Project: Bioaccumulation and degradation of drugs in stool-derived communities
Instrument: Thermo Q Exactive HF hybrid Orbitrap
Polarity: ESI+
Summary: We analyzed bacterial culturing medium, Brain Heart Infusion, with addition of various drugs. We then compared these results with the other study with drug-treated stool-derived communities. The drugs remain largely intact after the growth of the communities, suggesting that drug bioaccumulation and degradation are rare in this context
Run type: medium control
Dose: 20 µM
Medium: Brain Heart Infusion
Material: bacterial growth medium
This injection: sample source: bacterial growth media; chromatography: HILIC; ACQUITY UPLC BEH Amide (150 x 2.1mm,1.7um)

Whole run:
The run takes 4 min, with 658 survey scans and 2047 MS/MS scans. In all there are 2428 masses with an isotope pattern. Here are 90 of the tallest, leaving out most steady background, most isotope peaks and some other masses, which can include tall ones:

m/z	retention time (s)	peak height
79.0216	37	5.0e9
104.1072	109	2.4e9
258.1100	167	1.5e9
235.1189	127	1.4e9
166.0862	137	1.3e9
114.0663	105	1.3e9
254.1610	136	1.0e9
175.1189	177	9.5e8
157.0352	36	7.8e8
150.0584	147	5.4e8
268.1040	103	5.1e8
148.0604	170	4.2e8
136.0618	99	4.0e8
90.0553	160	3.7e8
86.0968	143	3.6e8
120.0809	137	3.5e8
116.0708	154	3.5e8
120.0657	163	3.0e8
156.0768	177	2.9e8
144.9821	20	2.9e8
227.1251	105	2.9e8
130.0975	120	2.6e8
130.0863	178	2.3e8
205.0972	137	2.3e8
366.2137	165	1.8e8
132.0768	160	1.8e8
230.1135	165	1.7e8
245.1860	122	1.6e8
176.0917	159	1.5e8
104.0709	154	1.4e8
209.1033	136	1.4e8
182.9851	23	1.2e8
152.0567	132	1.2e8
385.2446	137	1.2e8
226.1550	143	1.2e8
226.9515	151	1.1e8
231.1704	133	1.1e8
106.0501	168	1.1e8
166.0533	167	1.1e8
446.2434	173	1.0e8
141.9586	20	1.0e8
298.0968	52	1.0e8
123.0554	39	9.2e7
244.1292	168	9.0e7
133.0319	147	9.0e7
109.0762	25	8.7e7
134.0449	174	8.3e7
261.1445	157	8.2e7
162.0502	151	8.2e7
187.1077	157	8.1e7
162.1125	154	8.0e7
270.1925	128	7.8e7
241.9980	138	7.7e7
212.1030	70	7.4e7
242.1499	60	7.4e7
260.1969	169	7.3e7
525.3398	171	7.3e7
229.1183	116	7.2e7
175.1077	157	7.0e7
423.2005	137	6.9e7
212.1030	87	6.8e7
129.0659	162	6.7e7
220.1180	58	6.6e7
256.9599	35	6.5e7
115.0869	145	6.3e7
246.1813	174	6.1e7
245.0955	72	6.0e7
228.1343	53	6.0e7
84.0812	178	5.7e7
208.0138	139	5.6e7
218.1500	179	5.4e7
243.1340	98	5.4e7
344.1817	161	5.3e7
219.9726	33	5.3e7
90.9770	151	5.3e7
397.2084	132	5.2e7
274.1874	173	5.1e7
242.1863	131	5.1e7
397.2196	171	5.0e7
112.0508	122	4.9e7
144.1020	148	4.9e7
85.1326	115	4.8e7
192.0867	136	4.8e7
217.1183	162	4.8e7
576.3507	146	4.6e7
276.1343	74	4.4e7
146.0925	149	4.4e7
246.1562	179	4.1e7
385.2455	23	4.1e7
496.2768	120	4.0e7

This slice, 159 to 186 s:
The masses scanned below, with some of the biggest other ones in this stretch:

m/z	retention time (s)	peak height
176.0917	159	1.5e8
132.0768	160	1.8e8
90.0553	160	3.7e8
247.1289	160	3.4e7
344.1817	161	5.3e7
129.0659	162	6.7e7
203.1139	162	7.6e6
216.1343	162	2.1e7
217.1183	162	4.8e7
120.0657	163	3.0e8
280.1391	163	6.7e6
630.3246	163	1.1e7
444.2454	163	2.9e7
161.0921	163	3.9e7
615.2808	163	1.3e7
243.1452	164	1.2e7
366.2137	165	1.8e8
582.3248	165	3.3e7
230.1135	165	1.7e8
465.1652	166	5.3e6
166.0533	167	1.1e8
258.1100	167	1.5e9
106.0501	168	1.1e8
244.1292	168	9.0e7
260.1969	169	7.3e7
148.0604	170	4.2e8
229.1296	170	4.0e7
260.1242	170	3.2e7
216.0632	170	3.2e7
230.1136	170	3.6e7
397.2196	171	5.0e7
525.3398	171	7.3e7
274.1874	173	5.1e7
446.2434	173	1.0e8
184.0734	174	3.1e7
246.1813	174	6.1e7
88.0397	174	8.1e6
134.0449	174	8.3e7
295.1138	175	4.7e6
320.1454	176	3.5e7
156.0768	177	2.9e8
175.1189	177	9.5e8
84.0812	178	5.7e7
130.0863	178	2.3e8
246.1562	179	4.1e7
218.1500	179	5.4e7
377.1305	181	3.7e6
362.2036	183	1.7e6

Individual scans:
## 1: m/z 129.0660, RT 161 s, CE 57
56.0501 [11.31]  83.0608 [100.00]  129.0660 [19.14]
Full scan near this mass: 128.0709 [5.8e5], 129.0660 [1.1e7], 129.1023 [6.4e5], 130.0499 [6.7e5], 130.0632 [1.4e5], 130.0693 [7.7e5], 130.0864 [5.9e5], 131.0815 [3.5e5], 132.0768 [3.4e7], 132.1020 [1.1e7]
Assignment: The ion is C5H9N2O2+. Possibly formed in the source.
Fragment ions: m/z 56.0501 C3H6N+ (C2H3NO2 lost) | m/z 83.0608 C4H7N2+ (CH2O2 lost) | m/z 129.0660 C5H9N2O2+ (precursor)

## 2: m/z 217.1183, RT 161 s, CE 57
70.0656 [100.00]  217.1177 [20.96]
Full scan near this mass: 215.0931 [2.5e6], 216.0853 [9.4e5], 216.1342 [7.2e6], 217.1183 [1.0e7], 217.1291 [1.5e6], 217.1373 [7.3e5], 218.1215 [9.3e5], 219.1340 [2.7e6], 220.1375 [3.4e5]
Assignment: C9H17N2O4+; most likely C9H16N2O4 as [M+H]+. No structure assigned. Likely class: Carboxylic acids and derivatives.
Candidates for C9H16N2O4 [M+H]+, with the chance of each: prolylthreonine, CC(O)C(NC(=O)C1CCCN1)C(=O)O, p=0.47 | H-thr-pro-oh, CC(O)C(N)C(=O)N1CCCC1C(=O)O, p=0.04 | other, p=0.49
Fragment ions: m/z 70.0656 C4H8N+ (C5H9NO4 lost) | m/z 217.1177 C9H17N2O4+ (precursor)

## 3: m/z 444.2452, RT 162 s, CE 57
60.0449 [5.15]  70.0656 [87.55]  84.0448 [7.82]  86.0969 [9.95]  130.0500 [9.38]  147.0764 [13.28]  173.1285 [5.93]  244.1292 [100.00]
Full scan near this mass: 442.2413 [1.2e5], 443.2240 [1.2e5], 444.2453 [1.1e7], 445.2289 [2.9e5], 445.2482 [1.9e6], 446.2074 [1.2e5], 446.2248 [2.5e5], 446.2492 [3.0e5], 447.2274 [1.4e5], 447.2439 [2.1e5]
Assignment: C19H34N5O7+; most likely C19H33N5O7 as [M+H]+. No structure assigned.
Fragment ions: m/z 60.0449 C2H6NO+ | m/z 70.0656 C4H8N+ | m/z 84.0448 C4H6NO+ | m/z 86.0969 C5H12N+ | m/z 130.0500 C5H8NO3+ | m/z 147.0764 C5H11N2O3+ | m/z 173.1285 C8H17N2O2+ | m/z 244.1292 C10H18N3O4+

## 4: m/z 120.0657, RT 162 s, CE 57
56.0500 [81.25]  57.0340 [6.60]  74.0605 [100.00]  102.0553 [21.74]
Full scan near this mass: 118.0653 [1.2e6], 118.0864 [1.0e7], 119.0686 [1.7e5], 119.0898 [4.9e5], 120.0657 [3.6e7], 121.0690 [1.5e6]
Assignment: C4H10NO3+; most likely C4H9NO3 as [M+H]+. No structure assigned. Likely class: Carboxylic acids and derivatives.
Candidates for C4H9NO3 [M+H]+, with the chance of each: threonine, CC(O)C(N)C(=O)O, p=0.16 | other, p=0.84
Fragment ions: m/z 56.0500 C3H6N+ (CH2O2 + H2O lost) | m/z 57.0340 C3H5O+ (CH5NO2 lost) | m/z 74.0605 C3H8NO+ (CH2O2 lost) | m/z 102.0553 C4H8NO2+ (H2O lost)

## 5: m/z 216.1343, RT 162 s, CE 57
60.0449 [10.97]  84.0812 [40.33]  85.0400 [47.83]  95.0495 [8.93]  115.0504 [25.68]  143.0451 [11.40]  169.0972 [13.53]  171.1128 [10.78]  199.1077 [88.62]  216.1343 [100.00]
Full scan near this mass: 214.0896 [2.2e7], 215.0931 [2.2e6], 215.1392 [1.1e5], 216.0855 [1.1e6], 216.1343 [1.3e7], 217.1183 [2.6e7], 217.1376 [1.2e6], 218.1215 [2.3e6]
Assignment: The ion is C9H18N3O3+. Likely class: Carboxylic acids and derivatives.
Fragment ions: m/z 60.0449 C2H6NO+ (C7H12N2O2 lost) | m/z 84.0812 C5H10N+ (C4H8N2O3 lost) | m/z 85.0400 C3H5N2O+ (C6H13NO2 lost) | m/z 95.0495 C6H7O+ (C3H11N3O2 lost) | m/z 115.0504 C4H7N2O2+ (C5H11NO lost) | m/z 143.0451 C5H7N2O3+ (C4H11N lost) | m/z 169.0972 C8H13N2O2+ (CH5NO lost) | m/z 171.1128 C8H15N2O2+ (CH3NO lost) | m/z 199.1077 C9H15N2O3+ (NH3 lost) | m/z 216.1343 C9H18N3O3+ (precursor)

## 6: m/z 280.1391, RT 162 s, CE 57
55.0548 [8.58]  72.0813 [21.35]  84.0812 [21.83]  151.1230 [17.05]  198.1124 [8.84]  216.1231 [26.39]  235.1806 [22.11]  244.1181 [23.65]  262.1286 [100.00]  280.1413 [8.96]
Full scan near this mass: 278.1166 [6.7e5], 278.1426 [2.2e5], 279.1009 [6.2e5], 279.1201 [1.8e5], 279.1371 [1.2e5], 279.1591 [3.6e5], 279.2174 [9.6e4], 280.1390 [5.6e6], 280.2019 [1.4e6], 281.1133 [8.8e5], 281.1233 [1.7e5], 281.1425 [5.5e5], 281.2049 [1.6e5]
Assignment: C11H22NO7+; most likely C11H21NO7 as [M+H]+. No structure assigned. Likely class: Carboxylic acids and derivatives.
Candidates for C11H21NO7 [M+H]+, with the chance of each: N-(1-Deoxy-1-fructosyl)valine, CC(C)C(NCC1(O)OC(CO)C(O)C1O)C(=O)O, p=0.07 | N-(1-deoxy-fructopyranos-1-yl)-valine betaine, CC(C)C(NCC1(O)OCC(O)C(O)C1O)C(=O)O, p=0.06 | CC(C)C(NCC(=O)C(O)C(O)C(O)CO)C(=O)O, p=0.05 | other, p=0.82
Fragment ions: m/z 55.0548 C4H7+ | m/z 72.0813 C4H10N+ | m/z 84.0812 C5H10N+ (C6H12O7 lost) | m/z 198.1124 C10H16NO3+ | m/z 216.1231 C10H18NO4+ (CH2O2 + H2O lost) | m/z 244.1181 C11H18NO5+ (2 H2O lost) | m/z 262.1286 C11H20NO6+ (H2O lost) | m/z 280.1413 C11H22NO7+ (precursor)

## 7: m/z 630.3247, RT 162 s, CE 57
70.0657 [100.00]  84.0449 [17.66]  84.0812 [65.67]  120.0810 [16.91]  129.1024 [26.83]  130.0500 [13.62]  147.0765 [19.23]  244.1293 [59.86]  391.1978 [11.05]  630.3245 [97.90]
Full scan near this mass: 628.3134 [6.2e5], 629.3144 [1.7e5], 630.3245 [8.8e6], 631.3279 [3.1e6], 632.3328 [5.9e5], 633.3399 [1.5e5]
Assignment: C30H44N7O8+; most likely C30H43N7O8 as [M+H]+. No structure assigned. Likely class: Polypeptides.
Candidates for C30H43N7O8 [M+H]+, with the chance of each: NCCCCC(NC(=O)C1CCC(=O)N1)C(=O)NC(Cc1ccccc1)C(=O)N1CCCC1C(=O)NC(CCC(N)=O)C(=O)O (in silico), p=0.23 | other, p=0.77
Fragment ions: m/z 70.0657 C4H8N+ | m/z 84.0449 C4H6NO+ | m/z 84.0812 C5H10N+ | m/z 120.0810 C8H10N+ | m/z 129.1024 C6H13N2O+ | m/z 130.0500 C5H8NO3+ | m/z 147.0765 C5H11N2O3+ | m/z 244.1293 C10H18N3O4+ | m/z 391.1978 C19H27N4O5+ | m/z 630.3245 C30H44N7O8+ (precursor)

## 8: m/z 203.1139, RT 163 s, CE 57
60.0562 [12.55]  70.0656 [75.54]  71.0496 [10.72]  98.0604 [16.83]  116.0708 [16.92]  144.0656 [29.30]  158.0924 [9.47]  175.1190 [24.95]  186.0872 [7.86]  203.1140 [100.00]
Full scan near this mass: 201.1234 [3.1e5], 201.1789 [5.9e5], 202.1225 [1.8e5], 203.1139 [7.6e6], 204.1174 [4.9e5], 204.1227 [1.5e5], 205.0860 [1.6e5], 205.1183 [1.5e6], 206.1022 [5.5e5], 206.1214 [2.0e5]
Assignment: Level 3: related to the [M+H]+ ion of C4:0 N-Acyl Arginine, CCCC(=O)NC(CCCN=C(N)N)C(=O)O, with -C3H6 (-42.0470 Da). 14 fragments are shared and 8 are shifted. That gives C7H14N4O3 ([M+H]+). The scaffold is a hypothesis.
Fragment ions: m/z 70.0656 C4H8N+ (C3H7N3O3 lost) | m/z 71.0496 C4H7O+ (C3H8N4O2 lost) | m/z 98.0604 C5H8NO+ (C2H7N3O2 lost) | m/z 116.0708 C5H10NO2+ (C2H5N3O lost) | m/z 144.0656 C6H10NO3+ (CH5N3 lost) | m/z 158.0924 C6H12N3O2+ (CH3NO lost) | m/z 175.1190 C6H15N4O2+ (CO lost) | m/z 186.0872 C7H12N3O3+ (NH3 lost) | m/z 203.1140 C7H15N4O3+ (precursor)

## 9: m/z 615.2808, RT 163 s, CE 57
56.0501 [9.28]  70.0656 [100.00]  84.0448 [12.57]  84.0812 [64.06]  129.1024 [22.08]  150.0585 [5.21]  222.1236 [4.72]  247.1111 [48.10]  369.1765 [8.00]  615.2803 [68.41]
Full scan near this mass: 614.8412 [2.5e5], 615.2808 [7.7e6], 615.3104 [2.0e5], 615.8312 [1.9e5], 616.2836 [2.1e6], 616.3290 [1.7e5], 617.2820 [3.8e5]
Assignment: C26H43N6O9S+; most likely C26H42N6O9S as [M+H]+. No structure assigned. Likely class: Polypeptides.
Candidates for C26H42N6O9S [M+H]+, with the chance of each: CSCCC(NC(=O)C1CCCN1C(=O)C(CCC(=O)O)NC(=O)C(CCCCN)NC(=O)C1CCC(=O)N1)C(=O)O (in silico), p=0.21 | other, p=0.79
Fragment ions: m/z 56.0501 C3H6N+ | m/z 70.0656 C4H8N+ | m/z 84.0448 C4H6NO+ | m/z 84.0812 C5H10N+ | m/z 129.1024 C6H13N2O+ | m/z 150.0585 C5H12NO2S+ | m/z 222.1236 C11H16N3O2+ | m/z 615.2803 C26H43N6O9S+ (precursor)

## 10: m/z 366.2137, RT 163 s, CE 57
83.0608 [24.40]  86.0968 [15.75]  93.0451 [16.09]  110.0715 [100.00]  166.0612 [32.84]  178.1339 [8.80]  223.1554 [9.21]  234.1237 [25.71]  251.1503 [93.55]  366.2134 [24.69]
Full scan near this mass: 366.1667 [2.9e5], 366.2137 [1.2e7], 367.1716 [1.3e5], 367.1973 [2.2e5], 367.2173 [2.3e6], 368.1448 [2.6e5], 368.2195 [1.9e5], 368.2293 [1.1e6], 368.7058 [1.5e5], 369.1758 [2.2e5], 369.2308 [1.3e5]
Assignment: C17H28N5O4+; most likely C17H27N5O4 as [M+H]+. No structure assigned.
Candidates for C17H27N5O4 [M+H]+, with the chance of each: CC(C)CC(N)C(=O)NC(Cc1cnc[nH]1)C(=O)N1CCCC1C(=O)O, p=0.47 | CCC(C)C(N)C(=O)NC(Cc1cnc[nH]1)C(=O)N1CCCC1C(=O)O, p=0.11 | other, p=0.42
Fragment ions: m/z 83.0608 C4H7N2+ | m/z 86.0968 C5H12N+ | m/z 93.0451 C5H5N2+ | m/z 110.0715 C5H8N3+ | m/z 166.0612 C7H8N3O2+ | m/z 178.1339 C10H16N3+ (C7H12N2O4 lost) | m/z 223.1554 C11H19N4O+ (C6H9NO3 lost) | m/z 234.1237 C12H16N3O2+ (C5H12N2O2 lost) | m/z 251.1503 C12H19N4O2+ (C5H9NO2 lost) | m/z 366.2134 C17H28N5O4+ (precursor)

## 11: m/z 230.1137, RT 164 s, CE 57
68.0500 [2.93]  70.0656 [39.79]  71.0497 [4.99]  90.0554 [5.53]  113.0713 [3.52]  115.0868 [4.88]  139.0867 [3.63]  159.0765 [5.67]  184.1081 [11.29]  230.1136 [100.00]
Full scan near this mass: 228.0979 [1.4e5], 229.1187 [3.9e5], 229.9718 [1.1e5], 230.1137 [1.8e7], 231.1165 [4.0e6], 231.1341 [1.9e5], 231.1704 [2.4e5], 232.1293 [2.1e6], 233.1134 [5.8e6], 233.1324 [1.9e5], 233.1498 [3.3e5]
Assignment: The ion is C9H16N3O4+.
Fragment ions: m/z 68.0500 C4H6N+ (C5H10N2O4 lost) | m/z 70.0656 C4H8N+ (C5H8N2O4 lost) | m/z 71.0497 C4H7O+ (C5H9N3O3 lost) | m/z 90.0554 C3H8NO2+ (C6H8N2O2 lost) | m/z 113.0713 C5H9N2O+ (C4H7NO3 lost) | m/z 115.0868 C5H11N2O+ (C4H5NO3 lost) | m/z 139.0867 C7H11N2O+ (C2H5NO3 lost) | m/z 159.0765 C6H11N2O3+ (C3H5NO lost) | m/z 184.1081 C8H14N3O2+ (CH2O2 lost) | m/z 230.1136 C9H16N3O4+ (precursor)

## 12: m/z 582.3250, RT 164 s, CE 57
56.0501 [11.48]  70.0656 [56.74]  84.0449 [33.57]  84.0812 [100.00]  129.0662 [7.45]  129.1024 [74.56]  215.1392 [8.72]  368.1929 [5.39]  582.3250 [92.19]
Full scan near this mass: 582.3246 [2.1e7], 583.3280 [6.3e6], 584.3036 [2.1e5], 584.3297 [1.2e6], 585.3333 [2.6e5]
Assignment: C26H44N7O8+; most likely C26H43N7O8 as [M+H]+. No structure assigned.
Candidates for C26H43N7O8 [M+H]+, with the chance of each: CC(C)C(NC(=O)C1CCCN1C(=O)C(CCCCN)NC(=O)C(CCC(N)=O)NC(=O)C1CCC(=O)N1)C(=O)O (in silico), p=0.21 | other, p=0.79
Fragment ions: m/z 56.0501 C3H6N+ | m/z 70.0656 C4H8N+ | m/z 84.0449 C4H6NO+ | m/z 84.0812 C5H10N+ | m/z 129.0662 C5H9N2O2+ | m/z 129.1024 C6H13N2O+ | m/z 215.1392 C10H19N2O3+ | m/z 368.1929 C16H26N5O5+ | m/z 582.3250 C26H44N7O8+ (precursor)

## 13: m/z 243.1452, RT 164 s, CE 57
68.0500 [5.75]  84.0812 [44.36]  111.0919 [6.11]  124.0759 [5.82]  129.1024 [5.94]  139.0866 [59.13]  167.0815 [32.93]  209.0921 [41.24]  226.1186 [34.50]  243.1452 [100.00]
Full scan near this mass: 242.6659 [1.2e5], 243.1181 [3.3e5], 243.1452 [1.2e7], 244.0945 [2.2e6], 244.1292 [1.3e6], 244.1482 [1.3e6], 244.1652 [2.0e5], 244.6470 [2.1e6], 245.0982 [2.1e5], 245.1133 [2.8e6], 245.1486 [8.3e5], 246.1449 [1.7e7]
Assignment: The ion is C10H19N4O3+. Likely class: Carboxylic acids and derivatives.
Candidates for C10H18N4O3 [M+H]+, with the chance of each: 2-amino-N-(2-oxoazepan-3-yl)butanediamide, NC(=O)CC(N)C(=O)NC1CCCCNC1=O, p=0.29 | 2-[5-(4-aminobutyl)-3,6-dioxopiperazin-2-yl]acetamide, NCCCCC1NC(=O)C(CC(N)=O)NC1=O (in silico), p=0.03 | other, p=0.68
Fragment ions: m/z 68.0500 C4H6N+ (C6H13N3O3 lost) | m/z 84.0812 C5H10N+ (C5H9N3O3 lost) | m/z 111.0919 C6H11N2+ (C4H8N2O3 lost) | m/z 124.0759 C7H10NO+ (C3H9N3O2 lost) | m/z 129.1024 C6H13N2O+ (C4H6N2O2 lost) | m/z 139.0866 C7H11N2O+ (C3H8N2O2 lost) | m/z 167.0815 C8H11N2O2+ (C2H8N2O lost) | m/z 226.1186 C10H16N3O3+ (NH3 lost) | m/z 243.1452 C10H19N4O3+ (precursor)

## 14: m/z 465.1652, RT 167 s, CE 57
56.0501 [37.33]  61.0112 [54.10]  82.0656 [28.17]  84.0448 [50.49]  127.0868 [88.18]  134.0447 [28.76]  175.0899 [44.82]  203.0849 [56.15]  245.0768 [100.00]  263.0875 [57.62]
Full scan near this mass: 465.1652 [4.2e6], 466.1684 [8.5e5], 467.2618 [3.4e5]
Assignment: C17H29N4O9S+; most likely C17H28N4O9S as [M+H]+. No structure assigned. Likely class: Polypeptides.
Candidates for C17H28N4O9S [M+H]+, with the chance of each: CSCCC(NC(=O)C(C)N)C(=O)NC(CCC(=O)O)C(=O)NC(CC(=O)O)C(=O)O (in silico), p=0.18 | other, p=0.82
Fragment ions: m/z 56.0501 C3H6N+ | m/z 61.0112 C2H5S+ | m/z 82.0656 C5H8N+ | m/z 84.0448 C4H6NO+ | m/z 127.0868 C6H11N2O+ | m/z 134.0447 C4H8NO4+ | m/z 175.0899 C7H15N2OS+ | m/z 203.0849 C8H15N2O2S+ | m/z 245.0768 C9H13N2O6+ | m/z 263.0875 C9H15N2O7+

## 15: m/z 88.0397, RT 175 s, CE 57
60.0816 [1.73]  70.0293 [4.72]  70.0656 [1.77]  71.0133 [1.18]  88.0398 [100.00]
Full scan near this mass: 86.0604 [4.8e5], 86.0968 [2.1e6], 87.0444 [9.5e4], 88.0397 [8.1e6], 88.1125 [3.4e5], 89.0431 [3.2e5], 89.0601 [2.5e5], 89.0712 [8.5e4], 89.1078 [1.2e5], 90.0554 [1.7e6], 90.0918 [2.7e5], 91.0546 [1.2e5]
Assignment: C3H6NO2+; most likely C3H5NO2 as [M+H]+. No structure assigned.
Candidates for C3H5NO2 [M+H]+, with the chance of each: 2-Oxazolidinone, O=C1NCCO1, p=0.25 | Dehydroalanine, C=C(N)C(=O)O, p=0.23 | 3-aminooxetan-2-one, NC1COC1=O, p=0.04 | aziridine-2-carboxylic acid, O=C(O)C1CN1, p=0.04 | other, p=0.44
Fragment ions: m/z 70.0293 C3H4NO+ (H2O lost) | m/z 71.0133 C3H3O2+ (NH3 lost) | m/z 88.0398 C3H6NO2+ (precursor)

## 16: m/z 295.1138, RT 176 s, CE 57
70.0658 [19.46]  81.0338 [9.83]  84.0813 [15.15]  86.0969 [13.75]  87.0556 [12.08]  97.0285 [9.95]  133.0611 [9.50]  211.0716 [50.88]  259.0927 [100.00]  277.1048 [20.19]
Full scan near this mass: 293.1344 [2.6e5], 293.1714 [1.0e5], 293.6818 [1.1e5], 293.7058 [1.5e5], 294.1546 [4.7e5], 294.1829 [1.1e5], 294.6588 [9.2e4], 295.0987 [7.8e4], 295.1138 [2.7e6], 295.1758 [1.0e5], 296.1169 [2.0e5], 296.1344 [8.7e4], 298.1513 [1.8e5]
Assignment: C10H19N2O8+; most likely C10H18N2O8 as [M+H]+. No structure assigned.
Candidates for C10H18N2O8 [M+H]+, with the chance of each: NC(=O)CC(N)C(=O)OC(C=O)C(O)C(O)C(O)CO, p=0.10 | Fructose-asparagine, NC(=O)CC(NCC(=O)C(O)C(O)C(O)CO)C(=O)O, p=0.03 | other, p=0.87
Fragment ions: m/z 70.0658 C4H8N+ | m/z 81.0338 C5H5O+ | m/z 84.0813 C5H10N+ | m/z 86.0969 C5H12N+ | m/z 87.0556 C3H7N2O+ | m/z 97.0285 C5H5O2+ (C5H14N2O6 lost) | m/z 133.0611 C4H9N2O3+ (C6H10O5 lost) | m/z 211.0716 C9H11N2O4+ | m/z 259.0927 C10H15N2O6+ (2 H2O lost)

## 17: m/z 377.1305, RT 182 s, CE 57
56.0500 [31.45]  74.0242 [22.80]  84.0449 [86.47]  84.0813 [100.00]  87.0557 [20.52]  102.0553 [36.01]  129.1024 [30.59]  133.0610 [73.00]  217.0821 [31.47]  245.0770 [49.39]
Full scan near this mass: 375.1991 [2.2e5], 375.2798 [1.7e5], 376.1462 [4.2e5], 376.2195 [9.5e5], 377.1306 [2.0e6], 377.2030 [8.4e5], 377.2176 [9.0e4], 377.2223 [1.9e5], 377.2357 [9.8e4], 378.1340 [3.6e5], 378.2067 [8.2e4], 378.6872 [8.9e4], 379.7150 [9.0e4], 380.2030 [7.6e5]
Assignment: C13H21N4O9+; most likely C13H20N4O9 as [M+H]+. No structure assigned.
Candidates for C13H20N4O9 [M+H]+, with the chance of each: Asp-Glu-Asn, NC(=O)CC(NC(=O)C(CCC(=O)O)NC(=O)C(N)CC(=O)O)C(=O)O, p=0.46 | Glu-Asp-Asn, NC(=O)CC(NC(=O)C(CC(=O)O)NC(=O)C(N)CCC(=O)O)C(=O)O, p=0.03 | other, p=0.51
Fragment ions: m/z 56.0500 C3H6N+ | m/z 74.0242 C2H4NO2+ | m/z 84.0449 C4H6NO+ | m/z 84.0813 C5H10N+ | m/z 87.0557 C3H7N2O+ | m/z 102.0553 C4H8NO2+ | m/z 129.1024 C6H13N2O+ | m/z 133.0610 C4H9N2O3+ | m/z 217.0821 C8H13N2O5+ (C5H8N2O4 lost) | m/z 245.0770 C9H13N2O6+ (C4H8N2O3 lost)

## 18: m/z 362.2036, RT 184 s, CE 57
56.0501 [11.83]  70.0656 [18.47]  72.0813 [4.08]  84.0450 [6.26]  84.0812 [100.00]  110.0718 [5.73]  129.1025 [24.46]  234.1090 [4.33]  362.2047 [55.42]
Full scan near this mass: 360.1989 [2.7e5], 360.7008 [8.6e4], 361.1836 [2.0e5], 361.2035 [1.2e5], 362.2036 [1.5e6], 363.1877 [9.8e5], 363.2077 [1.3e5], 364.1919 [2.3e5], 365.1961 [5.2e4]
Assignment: C14H28N5O6+; most likely C14H27N5O6 as [M+H]+. No structure assigned.
Candidates for C14H27N5O6 [M+H]+, with the chance of each: Gln-Lys-Ser, NCCCCC(NC(=O)C(N)CCC(N)=O)C(=O)NC(CO)C(=O)O, p=0.08 | Lys-Ser-Gln, NCCCCC(N)C(=O)NC(CO)C(=O)NC(CCC(N)=O)C(=O)O, p=0.08 | Lys-Gln-Ser, NCCCCC(N)C(=O)NC(CCC(N)=O)C(=O)NC(CO)C(=O)O, p=0.07 | Ser-Lys-Gln, NCCCCC(NC(=O)C(N)CO)C(=O)NC(CCC(N)=O)C(=O)O, p=0.06 | other, p=0.71
Fragment ions: m/z 56.0501 C3H6N+ | m/z 70.0656 C4H8N+ | m/z 72.0813 C4H10N+ | m/z 84.0450 C4H6NO+ | m/z 84.0812 C5H10N+ | m/z 110.0718 C5H8N3+ | m/z 129.1025 C6H13N2O+ | m/z 234.1090 C8H16N3O5+ (C6H12N2O lost) | m/z 362.2047 C14H28N5O6+ (precursor)

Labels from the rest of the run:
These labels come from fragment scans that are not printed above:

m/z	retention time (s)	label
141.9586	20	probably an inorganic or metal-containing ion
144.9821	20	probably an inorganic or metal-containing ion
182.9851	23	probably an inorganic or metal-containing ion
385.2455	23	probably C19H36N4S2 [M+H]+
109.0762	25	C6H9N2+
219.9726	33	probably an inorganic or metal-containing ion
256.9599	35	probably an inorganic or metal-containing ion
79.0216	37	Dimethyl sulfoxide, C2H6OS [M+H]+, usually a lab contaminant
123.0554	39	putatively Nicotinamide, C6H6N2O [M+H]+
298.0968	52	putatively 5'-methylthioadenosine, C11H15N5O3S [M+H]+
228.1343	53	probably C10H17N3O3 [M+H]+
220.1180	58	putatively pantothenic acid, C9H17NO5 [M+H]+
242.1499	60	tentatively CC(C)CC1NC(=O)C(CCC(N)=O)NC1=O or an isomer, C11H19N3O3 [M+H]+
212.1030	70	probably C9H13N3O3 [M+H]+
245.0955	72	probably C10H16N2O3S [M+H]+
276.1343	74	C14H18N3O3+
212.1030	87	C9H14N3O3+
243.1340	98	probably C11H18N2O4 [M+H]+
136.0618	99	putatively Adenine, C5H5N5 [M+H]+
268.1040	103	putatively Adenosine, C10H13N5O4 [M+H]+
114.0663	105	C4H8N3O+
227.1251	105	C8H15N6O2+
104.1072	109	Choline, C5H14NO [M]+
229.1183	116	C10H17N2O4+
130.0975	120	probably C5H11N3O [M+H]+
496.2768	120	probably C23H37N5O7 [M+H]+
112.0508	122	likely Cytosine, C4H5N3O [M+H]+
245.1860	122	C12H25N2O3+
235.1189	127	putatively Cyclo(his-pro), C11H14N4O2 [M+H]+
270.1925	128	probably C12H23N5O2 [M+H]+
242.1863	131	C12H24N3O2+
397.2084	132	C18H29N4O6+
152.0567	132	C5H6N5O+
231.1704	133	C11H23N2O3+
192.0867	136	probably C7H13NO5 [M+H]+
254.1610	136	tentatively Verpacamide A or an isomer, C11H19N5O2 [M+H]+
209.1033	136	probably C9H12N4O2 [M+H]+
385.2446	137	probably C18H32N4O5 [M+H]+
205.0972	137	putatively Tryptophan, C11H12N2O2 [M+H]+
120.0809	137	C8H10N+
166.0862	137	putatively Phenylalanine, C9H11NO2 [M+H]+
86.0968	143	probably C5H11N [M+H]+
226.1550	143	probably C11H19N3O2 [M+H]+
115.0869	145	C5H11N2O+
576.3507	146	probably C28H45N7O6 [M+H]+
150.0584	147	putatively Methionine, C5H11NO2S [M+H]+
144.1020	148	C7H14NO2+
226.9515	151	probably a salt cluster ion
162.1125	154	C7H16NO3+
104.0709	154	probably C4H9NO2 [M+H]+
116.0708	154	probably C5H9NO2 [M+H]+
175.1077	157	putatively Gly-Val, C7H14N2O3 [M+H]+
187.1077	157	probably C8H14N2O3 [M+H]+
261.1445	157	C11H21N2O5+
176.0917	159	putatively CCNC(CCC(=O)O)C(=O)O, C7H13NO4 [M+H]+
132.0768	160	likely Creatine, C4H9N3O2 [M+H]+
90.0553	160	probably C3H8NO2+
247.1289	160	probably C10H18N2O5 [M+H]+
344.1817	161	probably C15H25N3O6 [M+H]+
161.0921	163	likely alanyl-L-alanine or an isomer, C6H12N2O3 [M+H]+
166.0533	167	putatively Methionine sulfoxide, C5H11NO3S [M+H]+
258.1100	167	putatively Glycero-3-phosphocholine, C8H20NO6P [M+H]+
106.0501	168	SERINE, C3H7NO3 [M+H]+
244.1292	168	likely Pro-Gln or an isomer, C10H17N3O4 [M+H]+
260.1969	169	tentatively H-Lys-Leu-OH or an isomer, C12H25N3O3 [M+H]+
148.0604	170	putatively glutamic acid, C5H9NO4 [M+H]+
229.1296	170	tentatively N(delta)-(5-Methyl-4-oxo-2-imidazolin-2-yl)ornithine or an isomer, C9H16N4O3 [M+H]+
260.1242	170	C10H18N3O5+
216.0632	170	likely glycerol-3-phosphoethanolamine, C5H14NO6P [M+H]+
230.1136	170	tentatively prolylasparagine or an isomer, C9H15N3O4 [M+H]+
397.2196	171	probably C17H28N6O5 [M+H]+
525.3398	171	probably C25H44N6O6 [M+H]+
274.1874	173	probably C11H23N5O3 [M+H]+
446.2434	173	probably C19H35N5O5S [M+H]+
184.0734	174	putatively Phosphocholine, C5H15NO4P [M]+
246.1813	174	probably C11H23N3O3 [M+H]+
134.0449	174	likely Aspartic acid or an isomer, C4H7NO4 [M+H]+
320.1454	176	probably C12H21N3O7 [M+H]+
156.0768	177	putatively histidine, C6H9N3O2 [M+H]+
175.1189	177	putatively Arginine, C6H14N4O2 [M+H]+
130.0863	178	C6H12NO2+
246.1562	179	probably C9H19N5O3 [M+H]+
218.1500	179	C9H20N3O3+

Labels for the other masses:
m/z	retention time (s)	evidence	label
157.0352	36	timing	probably [2M+H]+ of the molecule that gives 79.0216 (Dimethyl sulfoxide), usually a lab contaminant
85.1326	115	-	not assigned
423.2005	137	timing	probably [M+K]+ of the molecule that gives 385.2446 (C18H32N4O5)
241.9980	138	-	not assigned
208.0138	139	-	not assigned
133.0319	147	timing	probably [M+H-NH3]+ of the molecule that gives 150.0584 (putatively Methionine)
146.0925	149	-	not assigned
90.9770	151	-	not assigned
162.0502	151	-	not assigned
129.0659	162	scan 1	C5H9N2O2+
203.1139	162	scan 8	probably C7H14N4O3 [M+H]+
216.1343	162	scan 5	C9H18N3O3+
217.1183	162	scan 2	probably C9H16N2O4 [M+H]+
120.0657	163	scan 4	probably C4H9NO3 [M+H]+
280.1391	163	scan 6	probably C11H21NO7 [M+H]+
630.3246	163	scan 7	probably C30H43N7O8 [M+H]+
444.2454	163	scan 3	probably C19H33N5O7 [M+H]+
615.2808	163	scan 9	probably C26H42N6O9S [M+H]+
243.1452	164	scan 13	C10H19N4O3+
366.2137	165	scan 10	probably C17H27N5O4 [M+H]+
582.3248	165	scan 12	probably C26H43N7O8 [M+H]+
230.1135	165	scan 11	C9H16N3O4+
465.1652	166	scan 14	probably C17H28N4O9S [M+H]+
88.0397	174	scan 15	probably C3H5NO2 [M+H]+
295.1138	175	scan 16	probably C10H18N2O8 [M+H]+
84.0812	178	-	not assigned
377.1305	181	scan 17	probably C13H20N4O9 [M+H]+
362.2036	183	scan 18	probably C14H27N5O6 [M+H]+

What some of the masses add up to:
- At 37 s, 2 masses probably come from one molecule, Dimethyl sulfoxide (C2H6OS), usually a lab contaminant: 79.0216 [M+H]+ and 157.0352 [2M+H]+.
- At 137 s, 2 masses probably come from one molecule, C18H32N4O5: 385.2446 [M+H]+ and 423.2005 [M+K]+.
- At 147 s, 2 masses probably come from one molecule, putatively Methionine (C5H11NO2S): 150.0584 [M+H]+ and 133.0319 [M+H-NH3]+.